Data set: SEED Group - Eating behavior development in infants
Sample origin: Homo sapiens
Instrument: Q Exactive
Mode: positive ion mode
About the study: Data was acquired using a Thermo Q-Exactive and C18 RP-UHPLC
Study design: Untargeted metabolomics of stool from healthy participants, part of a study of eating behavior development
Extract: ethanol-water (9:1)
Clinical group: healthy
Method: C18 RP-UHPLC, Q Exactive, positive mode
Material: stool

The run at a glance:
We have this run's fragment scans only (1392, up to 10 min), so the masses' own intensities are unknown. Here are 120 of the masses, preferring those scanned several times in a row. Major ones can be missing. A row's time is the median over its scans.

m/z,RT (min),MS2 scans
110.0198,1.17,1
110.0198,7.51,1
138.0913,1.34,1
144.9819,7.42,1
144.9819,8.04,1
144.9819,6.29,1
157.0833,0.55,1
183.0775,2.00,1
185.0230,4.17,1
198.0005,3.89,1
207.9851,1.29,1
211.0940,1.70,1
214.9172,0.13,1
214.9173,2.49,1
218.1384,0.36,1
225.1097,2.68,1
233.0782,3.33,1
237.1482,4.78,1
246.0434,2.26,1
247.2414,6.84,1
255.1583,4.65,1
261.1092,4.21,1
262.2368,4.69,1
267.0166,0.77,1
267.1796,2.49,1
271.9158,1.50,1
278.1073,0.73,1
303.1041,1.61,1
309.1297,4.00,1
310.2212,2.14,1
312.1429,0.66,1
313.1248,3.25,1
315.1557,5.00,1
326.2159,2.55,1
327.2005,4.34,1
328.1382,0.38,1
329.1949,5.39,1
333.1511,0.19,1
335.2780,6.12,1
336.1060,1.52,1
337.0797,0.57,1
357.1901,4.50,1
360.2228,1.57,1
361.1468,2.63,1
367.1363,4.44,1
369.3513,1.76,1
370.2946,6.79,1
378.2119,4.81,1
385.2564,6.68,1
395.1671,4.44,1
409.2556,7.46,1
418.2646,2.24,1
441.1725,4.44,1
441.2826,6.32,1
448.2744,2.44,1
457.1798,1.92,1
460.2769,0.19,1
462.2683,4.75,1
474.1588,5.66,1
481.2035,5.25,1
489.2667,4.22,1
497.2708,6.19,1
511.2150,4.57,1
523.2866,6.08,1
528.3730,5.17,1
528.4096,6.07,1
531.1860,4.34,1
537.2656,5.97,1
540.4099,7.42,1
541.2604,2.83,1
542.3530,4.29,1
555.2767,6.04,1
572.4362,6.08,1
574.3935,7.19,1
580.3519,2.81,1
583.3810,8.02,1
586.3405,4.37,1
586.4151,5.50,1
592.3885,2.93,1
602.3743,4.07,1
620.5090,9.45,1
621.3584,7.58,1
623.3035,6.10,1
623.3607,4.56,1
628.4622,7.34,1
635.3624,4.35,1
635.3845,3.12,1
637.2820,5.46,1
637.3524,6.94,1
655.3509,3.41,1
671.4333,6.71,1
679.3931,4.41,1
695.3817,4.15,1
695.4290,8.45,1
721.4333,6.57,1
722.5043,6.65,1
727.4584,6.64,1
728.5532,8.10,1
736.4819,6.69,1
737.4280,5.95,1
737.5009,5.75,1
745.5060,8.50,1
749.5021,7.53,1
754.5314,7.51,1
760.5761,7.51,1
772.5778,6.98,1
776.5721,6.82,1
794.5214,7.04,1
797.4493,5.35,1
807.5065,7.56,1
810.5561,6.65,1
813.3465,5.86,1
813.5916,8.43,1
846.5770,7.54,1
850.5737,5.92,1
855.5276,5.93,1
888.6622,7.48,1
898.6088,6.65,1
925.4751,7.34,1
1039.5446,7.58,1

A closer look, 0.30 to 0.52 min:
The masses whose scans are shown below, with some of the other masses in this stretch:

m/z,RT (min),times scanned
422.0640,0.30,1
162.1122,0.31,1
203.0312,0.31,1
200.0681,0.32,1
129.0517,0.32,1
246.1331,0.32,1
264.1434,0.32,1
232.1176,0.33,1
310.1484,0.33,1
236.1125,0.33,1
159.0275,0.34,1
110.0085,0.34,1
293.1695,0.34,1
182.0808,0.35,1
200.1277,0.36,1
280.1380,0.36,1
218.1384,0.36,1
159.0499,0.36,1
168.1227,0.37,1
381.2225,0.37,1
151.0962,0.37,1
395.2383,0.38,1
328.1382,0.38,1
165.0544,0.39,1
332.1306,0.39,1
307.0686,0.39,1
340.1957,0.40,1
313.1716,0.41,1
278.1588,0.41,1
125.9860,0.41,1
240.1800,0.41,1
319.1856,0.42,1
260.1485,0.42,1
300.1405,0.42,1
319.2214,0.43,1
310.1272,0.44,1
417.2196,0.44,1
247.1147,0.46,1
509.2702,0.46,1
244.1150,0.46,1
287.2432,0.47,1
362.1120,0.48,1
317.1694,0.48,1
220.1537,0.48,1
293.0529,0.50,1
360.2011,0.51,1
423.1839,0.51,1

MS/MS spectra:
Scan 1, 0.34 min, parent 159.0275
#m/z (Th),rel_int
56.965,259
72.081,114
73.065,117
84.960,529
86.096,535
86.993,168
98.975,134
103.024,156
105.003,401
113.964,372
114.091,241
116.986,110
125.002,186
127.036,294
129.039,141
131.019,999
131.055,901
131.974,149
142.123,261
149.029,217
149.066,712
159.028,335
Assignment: Best ion formula, uncertain: C5H4N4NaO+. Another ion of the same compound would help confirm this. Some main peaks are unassigned, so the spectrum may be mixed.

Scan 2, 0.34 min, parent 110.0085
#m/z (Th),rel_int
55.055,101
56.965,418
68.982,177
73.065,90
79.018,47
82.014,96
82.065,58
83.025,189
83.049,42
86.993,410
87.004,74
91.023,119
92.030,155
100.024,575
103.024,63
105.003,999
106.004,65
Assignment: Likely magnesium adduct ion: MgC3H4NO2+. Estimated probability 0.82.

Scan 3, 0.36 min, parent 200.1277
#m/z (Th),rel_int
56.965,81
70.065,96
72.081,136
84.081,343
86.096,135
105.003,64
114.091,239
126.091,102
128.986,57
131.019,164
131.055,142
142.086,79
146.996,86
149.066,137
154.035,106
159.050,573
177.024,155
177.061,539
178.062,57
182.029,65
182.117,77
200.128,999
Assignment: Likely formula C10H17NO3 ([M+H]+, ion C10H18NO3+).

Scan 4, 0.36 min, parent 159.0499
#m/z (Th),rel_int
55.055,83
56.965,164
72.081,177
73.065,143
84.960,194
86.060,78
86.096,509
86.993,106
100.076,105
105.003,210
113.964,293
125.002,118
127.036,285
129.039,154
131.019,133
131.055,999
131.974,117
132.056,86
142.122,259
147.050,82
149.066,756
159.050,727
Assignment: Losses from the precursor: CO to 131.055, C2H4 to 131.019, CH2O to 129.039. No formula scored well. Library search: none.

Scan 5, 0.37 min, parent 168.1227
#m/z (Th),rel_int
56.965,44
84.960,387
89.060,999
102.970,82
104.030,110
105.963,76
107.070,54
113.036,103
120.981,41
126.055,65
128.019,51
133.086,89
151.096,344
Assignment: Tentatively Triethylene glycol, OCCOCCOCCO (C6H14O4, [M+NH4]+). Estimated probability 0.69. Likely class: Organooxygen compounds.
Fragment ions:
- 151.096: C6H15O4+ loss of NH3
- 107.070: C4H11O3+ loss of C2H7NO
- 89.060: C4H9O2+
Candidates for C6H14O4 [M+NH4]+, with the chance of each:
- Triethylene glycol, OCCOCCOCCO, p=0.69
- 1-[1-(1-hydroxyethoxy)ethoxy]ethanol, CC(O)OC(C)OC(C)O, p=0.04
- none of these, p=0.27

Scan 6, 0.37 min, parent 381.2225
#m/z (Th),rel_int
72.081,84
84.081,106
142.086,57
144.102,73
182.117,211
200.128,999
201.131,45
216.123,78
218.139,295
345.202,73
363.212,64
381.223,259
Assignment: Best ion formula, uncertain: C16H33N2O8+. Another ion of the same compound would help confirm this. Estimated probability 0.70.
Fragment ions:
- 381.223: C16H33N2O8+ (precursor)
- 363.212: C16H31N2O7+ loss of H2O
- 345.202: C16H29N2O6+ loss of 2 H2O
- 218.139: C10H20NO4+ loss of C6H13NO4
- 216.123: C10H18NO4+ loss of C6H15NO4
- 200.128: C10H18NO3+ loss of C6H15NO5
- 182.117: C10H16NO2+
- 144.102: C7H14NO2+
- 142.086: C7H12NO2+
- 84.081: C5H10N+
- 72.081: C4H10N+

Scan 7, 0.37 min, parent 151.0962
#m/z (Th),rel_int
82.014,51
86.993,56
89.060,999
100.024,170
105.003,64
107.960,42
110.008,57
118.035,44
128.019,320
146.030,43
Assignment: Comes out with scan 5, and together they fit one molecule, C6H14O4, as [M+NH4]+ there and [M+H]+ here. [M+H]+ of C6H14O4, probably Triethylene glycol, OCCOCCOCCO. Estimated probability 0.79.
Fragment ions:
- 89.060: C4H9O2+ loss of C2H6O2
Candidates for C6H14O4 [M+H]+, with the chance of each:
- Triethylene glycol, OCCOCCOCCO, p=0.79
- none of these, p=0.21

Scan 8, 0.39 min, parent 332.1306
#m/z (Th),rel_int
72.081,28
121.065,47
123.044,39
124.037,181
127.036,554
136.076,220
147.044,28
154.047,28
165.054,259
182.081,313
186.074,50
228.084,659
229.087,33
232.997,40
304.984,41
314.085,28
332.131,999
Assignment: Small ions: 136.076 C8H10NO+, 123.044 C7H7O2+, 121.065 C8H9O+. Possible markers: 136.076 (tyrosine immonium). Ranked ion formulas (unconfirmed): C12H23NNaO8+, score 0.28. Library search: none.

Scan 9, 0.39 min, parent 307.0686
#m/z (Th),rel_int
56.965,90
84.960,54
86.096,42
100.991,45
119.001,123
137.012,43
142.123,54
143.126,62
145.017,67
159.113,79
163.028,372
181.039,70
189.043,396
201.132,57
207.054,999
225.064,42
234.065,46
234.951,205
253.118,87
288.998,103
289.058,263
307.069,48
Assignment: Likely metal adduct ion. Estimated probability 0.64.

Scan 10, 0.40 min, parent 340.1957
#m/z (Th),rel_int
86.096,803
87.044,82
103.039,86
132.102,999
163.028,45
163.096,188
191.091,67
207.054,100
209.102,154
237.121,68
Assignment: Best ion formula, uncertain: C14H30NO8+. Estimated probability 0.66.
Fragment ions:
- 209.102: C8H17O6+ loss of C6H13NO2
- 191.091: C8H15O5+ loss of C6H15NO3
- 163.096: C7H15O4+ loss of C7H15NO4
- 132.102: C6H14NO2+
- 103.039: C4H7O3+
- 87.044: C4H7O2+
- 86.096: C5H12N+

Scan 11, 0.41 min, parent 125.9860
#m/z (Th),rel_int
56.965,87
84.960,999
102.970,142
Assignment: Likely calcium adduct ion: CaC3H4NO2+. Estimated probability 0.65.

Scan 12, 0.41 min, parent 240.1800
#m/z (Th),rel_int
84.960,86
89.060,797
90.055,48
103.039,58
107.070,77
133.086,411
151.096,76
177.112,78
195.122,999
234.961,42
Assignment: [M+NH4]+ of C10H22O5, probably 3,6,9,12-Tetraoxatetradecan-1-ol, CCOCCOCCOCCOCCO. Estimated probability 0.72.
Fragment ions:
- 195.122: C8H19O5+ loss of C2H7N
- 177.112: C8H17O4+
- 151.096: C6H15O4+ loss of C4H11NO
- 107.070: C4H11O3+ loss of C6H15NO2
- 103.039: C4H7O3+
- 89.060: C4H9O2+
Candidates for C10H22O5 [M+NH4]+, with the chance of each:
- 3,6,9,12-Tetraoxatetradecan-1-ol, CCOCCOCCOCCOCCO, p=0.72
- none of these, p=0.28

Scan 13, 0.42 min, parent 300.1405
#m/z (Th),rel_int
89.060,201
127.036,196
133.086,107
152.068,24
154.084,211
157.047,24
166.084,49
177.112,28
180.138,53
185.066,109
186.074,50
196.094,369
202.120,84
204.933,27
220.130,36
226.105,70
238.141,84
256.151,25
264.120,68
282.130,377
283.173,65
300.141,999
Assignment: Best ion formula, uncertain: C12H23NNaO6+. Another ion of the same compound would help confirm this. Estimated probability 0.74.
Fragment ions:
- 300.141: C12H23NNaO6+ (precursor)
- 282.130: C12H21NNaO5+ loss of H2O
- 256.151: C11H23NNaO4+ loss of CO2
- 238.141: C11H21NNaO3+ loss of CH2O3
- 226.105: C9H17NNaO4+ loss of C3H6O2
- 220.130: C11H19NNaO2+ loss of CH4O4
- 196.094: C8H15NNaO3+ loss of C4H8O3
- 186.074: C6H13NNaO4+ loss of C6H10O2
- 180.138: C11H18NO+
- 177.112: C8H17O4+ loss of C4H6NNaO2
- 166.084: C7H13NNaO2+ loss of C5H10O4
- 157.047: C5H10NaO4+ loss of C7H13NO2
- 154.084: C6H13NNaO2+ loss of C6H10O4
- 152.068: C6H11NNaO2+ loss of C6H12O4
- 127.036: C4H8NaO3+ loss of C8H15NO3
- 89.060: C4H9O2+

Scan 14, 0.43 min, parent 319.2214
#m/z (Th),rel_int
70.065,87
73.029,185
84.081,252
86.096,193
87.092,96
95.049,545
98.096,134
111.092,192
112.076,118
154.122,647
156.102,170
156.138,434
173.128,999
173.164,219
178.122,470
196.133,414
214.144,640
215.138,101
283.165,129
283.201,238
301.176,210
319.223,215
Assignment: Losses from the precursor: 2 H2O to 283.201, C6H10O4 to 173.164. Small ions: 173.164 C9H21N2O+, 173.128 C8H17N2O2+, 156.138 C9H18NO+, 156.102 C8H14NO2+, 154.122 C9H16NO+, 112.076 C6H10NO+, 111.092 C6H11N2+, 98.096 C6H12N+, 95.049 C6H7O+, 87.092 C4H11N2+, 86.096 C5H12N+, 84.081 C5H10N+, 73.029 C3H5O2+, 70.065 C4H8N+. Possible markers: 86.096 (leucine or isoleucine immonium), 84.081 (lysine or pipecolate immonium). Ranked ion formulas (unconfirmed): C15H31N2O5+, score 0.19. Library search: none.

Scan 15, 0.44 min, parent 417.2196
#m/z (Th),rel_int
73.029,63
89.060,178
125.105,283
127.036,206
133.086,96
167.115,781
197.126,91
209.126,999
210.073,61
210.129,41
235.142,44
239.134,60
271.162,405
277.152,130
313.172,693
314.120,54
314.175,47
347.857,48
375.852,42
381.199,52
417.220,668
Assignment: Likely formula C17H34N2O8 ([M+Na]+, ion C17H34N2NaO8+). Another ion of the same compound would help confirm this. Estimated probability 0.85.
Fragment ions:
- 417.220: C17H34N2NaO8+ (precursor)
- 314.120: C12H21NNaO7+ loss of C5H13NO
- 313.172: C13H26N2NaO5+ loss of C4H8O3
- 271.162: C11H24N2NaO4+ loss of C6H10O4
- 235.142: C11H20N2NaO2+ loss of C6H14O6
- 210.073: C8H13NNaO4+
- 209.126: C9H18N2NaO2+
- 197.126: C8H18N2NaO2+
- 167.115: C7H16N2NaO+
- 127.036: C4H8NaO3+
- 125.105: C5H14N2Na+
- 89.060: C4H9O2+
- 73.029: C3H5O2+

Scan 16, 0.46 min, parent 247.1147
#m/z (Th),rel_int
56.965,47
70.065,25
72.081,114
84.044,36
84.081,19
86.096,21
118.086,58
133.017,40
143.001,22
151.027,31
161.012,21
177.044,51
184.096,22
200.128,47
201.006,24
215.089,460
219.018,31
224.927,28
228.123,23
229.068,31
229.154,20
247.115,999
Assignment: Best ion formula, uncertain: C9H20NaO6+. Estimated probability 0.62.
Fragment ions:
- 247.115: C9H20NaO6+ (precursor)
- 215.089: C8H16NaO5+ loss of CH4O

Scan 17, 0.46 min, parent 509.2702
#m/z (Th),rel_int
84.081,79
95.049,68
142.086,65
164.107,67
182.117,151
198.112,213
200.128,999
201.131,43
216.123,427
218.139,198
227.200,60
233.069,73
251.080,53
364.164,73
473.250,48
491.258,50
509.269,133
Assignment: Small ions: 164.107 C10H14NO+, 142.086 C7H12NO2+, 95.049 C6H7O+, 84.081 C5H10N+. No formula scored well. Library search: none.

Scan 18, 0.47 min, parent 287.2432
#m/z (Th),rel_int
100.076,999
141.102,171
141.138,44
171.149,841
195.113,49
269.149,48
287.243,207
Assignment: [M+H]+ of C14H30N4O2, probably N1,N12-Diacetylspermine, CC(=O)NCCCNCCCCNCCCNC(C)=O. Estimated probability 0.71.
Fragment ions:
- 287.243: C14H31N4O2+ (precursor)
- 171.149: C9H19N2O+ loss of C5H12N2O
- 141.138: C8H17N2+ loss of C6H14N2O2
- 141.102: C7H13N2O+ loss of C7H18N2O
- 100.076: C5H10NO+ loss of C9H21N3O
Candidates for C14H30N4O2 [M+H]+, with the chance of each:
- N1,N12-Diacetylspermine, CC(=O)NCCCNCCCCNCCCNC(C)=O, p=0.71
- none of these, p=0.29

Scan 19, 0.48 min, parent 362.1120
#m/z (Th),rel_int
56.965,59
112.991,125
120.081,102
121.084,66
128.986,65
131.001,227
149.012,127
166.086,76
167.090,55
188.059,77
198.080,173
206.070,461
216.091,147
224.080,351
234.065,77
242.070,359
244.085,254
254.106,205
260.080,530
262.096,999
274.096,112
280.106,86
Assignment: Likely metal adduct ion. Estimated probability 0.56.

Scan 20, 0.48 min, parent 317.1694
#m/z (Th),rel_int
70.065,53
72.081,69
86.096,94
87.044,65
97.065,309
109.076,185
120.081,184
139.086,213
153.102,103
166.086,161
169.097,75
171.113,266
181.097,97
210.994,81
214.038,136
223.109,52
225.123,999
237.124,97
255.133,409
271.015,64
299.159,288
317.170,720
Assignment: Best ion formula, uncertain: C14H25N2O6+. This scan alone may not settle the call. Estimated probability 0.73.
Fragment ions:
- 317.170: C14H25N2O6+ (precursor)
- 299.159: C14H23N2O5+ loss of H2O
- 255.133: C12H19N2O4+ loss of C2H6O2
- 237.124: C12H17N2O3+
- 225.123: C11H17N2O3+ loss of C3H8O3
- 181.097: C9H13N2O2+ loss of C5H12O4
- 171.113: C8H15N2O2+ loss of C6H10O4
- 169.097: C8H13N2O2+ loss of C6H12O4
- 166.086: C9H12NO2+ loss of C5H13NO4
- 153.102: C8H13N2O+ loss of C6H12O5
- 139.086: C7H11N2O+ loss of C7H14O5
- 120.081: C8H10N+ loss of C6H15NO6
- 109.076: C6H9N2+
- 97.065: C6H9O+
- 87.044: C4H7O2+
- 86.096: C5H12N+
- 72.081: C4H10N+
- 70.065: C4H8N+

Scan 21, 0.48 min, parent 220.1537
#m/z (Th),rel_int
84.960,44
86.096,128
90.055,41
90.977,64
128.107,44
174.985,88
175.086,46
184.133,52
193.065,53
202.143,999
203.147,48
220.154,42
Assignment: Tentatively Miglustat, CCCCN1CC(O)C(O)C(O)C1CO (C10H21NO4, [M+H]+). Estimated probability 0.57.
Fragment ions:
- 220.154: C10H22NO4+ (precursor)
- 202.143: C10H20NO3+ loss of H2O
- 184.133: C10H18NO2+ loss of 2 H2O
- 128.107: C7H14NO+ loss of C3H8O3
- 90.055: C3H8NO2+ loss of C7H14O2
- 86.096: C5H12N+ loss of C5H10O4
Candidates for C10H21NO4 [M+H]+, with the chance of each:
- Miglustat, CCCCN1CC(O)C(O)C(O)C1CO, p=0.57
- 2-butyl-6-(hydroxymethyl)piperidine-3,4,5-triol, CCCCC1NC(CO)C(O)C(O)C1O, p=0.12
- 2-(hydroxymethyl)-5-(1-hydroxypentyl)pyrrolidine-3,4-diol, CCCCC(O)C1NC(CO)C(O)C1O, p=0.09
- none of these, p=0.22

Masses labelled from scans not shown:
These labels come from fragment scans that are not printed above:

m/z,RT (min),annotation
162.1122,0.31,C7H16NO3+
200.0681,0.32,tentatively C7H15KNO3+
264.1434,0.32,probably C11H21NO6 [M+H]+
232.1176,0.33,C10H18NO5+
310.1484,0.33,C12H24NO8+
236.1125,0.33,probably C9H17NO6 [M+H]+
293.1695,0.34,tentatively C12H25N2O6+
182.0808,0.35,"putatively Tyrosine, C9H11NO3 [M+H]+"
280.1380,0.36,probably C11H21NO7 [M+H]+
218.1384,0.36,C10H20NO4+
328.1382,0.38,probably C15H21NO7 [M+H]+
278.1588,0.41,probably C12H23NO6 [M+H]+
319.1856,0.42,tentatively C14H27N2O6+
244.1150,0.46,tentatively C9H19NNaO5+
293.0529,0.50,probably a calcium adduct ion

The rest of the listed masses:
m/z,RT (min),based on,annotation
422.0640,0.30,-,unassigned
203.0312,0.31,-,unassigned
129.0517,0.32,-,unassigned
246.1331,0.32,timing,probably [M+H-H2O]+ of the molecule that gives 264.1434 (C11H21NO6)
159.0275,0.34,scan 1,tentatively C5H4N4NaO+ (the spectrum may be mixed)
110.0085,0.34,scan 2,probably a magnesium adduct ion
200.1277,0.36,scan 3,probably C10H17NO3 [M+H]+
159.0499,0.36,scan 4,unassigned
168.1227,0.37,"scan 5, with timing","probably [M+NH4]+ of the molecule that gives 151.0962 (likely Triethylene glycol), usually a lab contaminant"
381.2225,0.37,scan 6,tentatively C16H33N2O8+
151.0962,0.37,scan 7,"likely Triethylene glycol, C6H14O4 [M+H]+, usually a lab contaminant"
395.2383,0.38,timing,probably [M+H]+ of the molecule that gives 417.2196 (C17H34N2O8)
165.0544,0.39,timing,probably [M+H-NH3]+ of the molecule that gives 182.0808 (putatively Tyrosine)
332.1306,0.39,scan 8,unassigned
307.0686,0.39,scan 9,probably a metal adduct ion
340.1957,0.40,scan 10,tentatively C14H30NO8+
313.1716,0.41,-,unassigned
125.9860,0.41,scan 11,probably a calcium adduct ion
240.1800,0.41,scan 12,"likely 3,6,9,12-Tetraoxatetradecan-1-ol, C10H22O5 [M+NH4]+, usually a lab contaminant"
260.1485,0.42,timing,probably [M+H-H2O]+ of the molecule that gives 278.1588 (C12H23NO6)
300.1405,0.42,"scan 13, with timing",probably [M+Na]+ of the molecule that gives 278.1588 (C12H23NO6)
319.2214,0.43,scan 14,unassigned
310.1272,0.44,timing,probably [M+H-H2O]+ of the molecule that gives 328.1382 (C15H21NO7)
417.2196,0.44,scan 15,probably C17H34N2O8 [M+Na]+
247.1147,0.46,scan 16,tentatively C9H20NaO6+
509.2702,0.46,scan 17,unassigned
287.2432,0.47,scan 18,"likely N1,N12-Diacetylspermine, C14H30N4O2 [M+H]+"
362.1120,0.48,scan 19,probably a metal adduct ion
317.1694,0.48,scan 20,tentatively C14H25N2O6+
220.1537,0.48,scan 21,"tentatively Miglustat, C10H21NO4 [M+H]+"
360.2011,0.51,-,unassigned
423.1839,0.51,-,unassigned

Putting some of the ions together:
- At 0.32 min, 2 masses probably come from one molecule, C11H21NO6: 264.1434 [M+H]+ and 246.1331 [M+H-H2O]+.
- At 0.35 min, 2 masses probably come from one molecule, putatively Tyrosine (C9H11NO3): 182.0808 [M+H]+ and 165.0544 [M+H-NH3]+.
- At 0.37 min, 2 masses probably come from one molecule, likely Triethylene glycol (C6H14O4), usually a lab contaminant: 151.0962 [M+H]+ and 168.1227 [M+NH4]+.
- At 0.38 min, 2 masses probably come from one molecule, C15H21NO7: 328.1382 [M+H]+ and 310.1272 [M+H-H2O]+.
- At 0.41 min, 3 masses probably come from one molecule, C12H23NO6: 278.1588 [M+H]+, 300.1405 [M+Na]+ and 260.1485 [M+H-H2O]+.
- At 0.44 min, 2 masses probably come from one molecule, C17H34N2O8: 417.2196 [M+Na]+ and 395.2383 [M+H]+.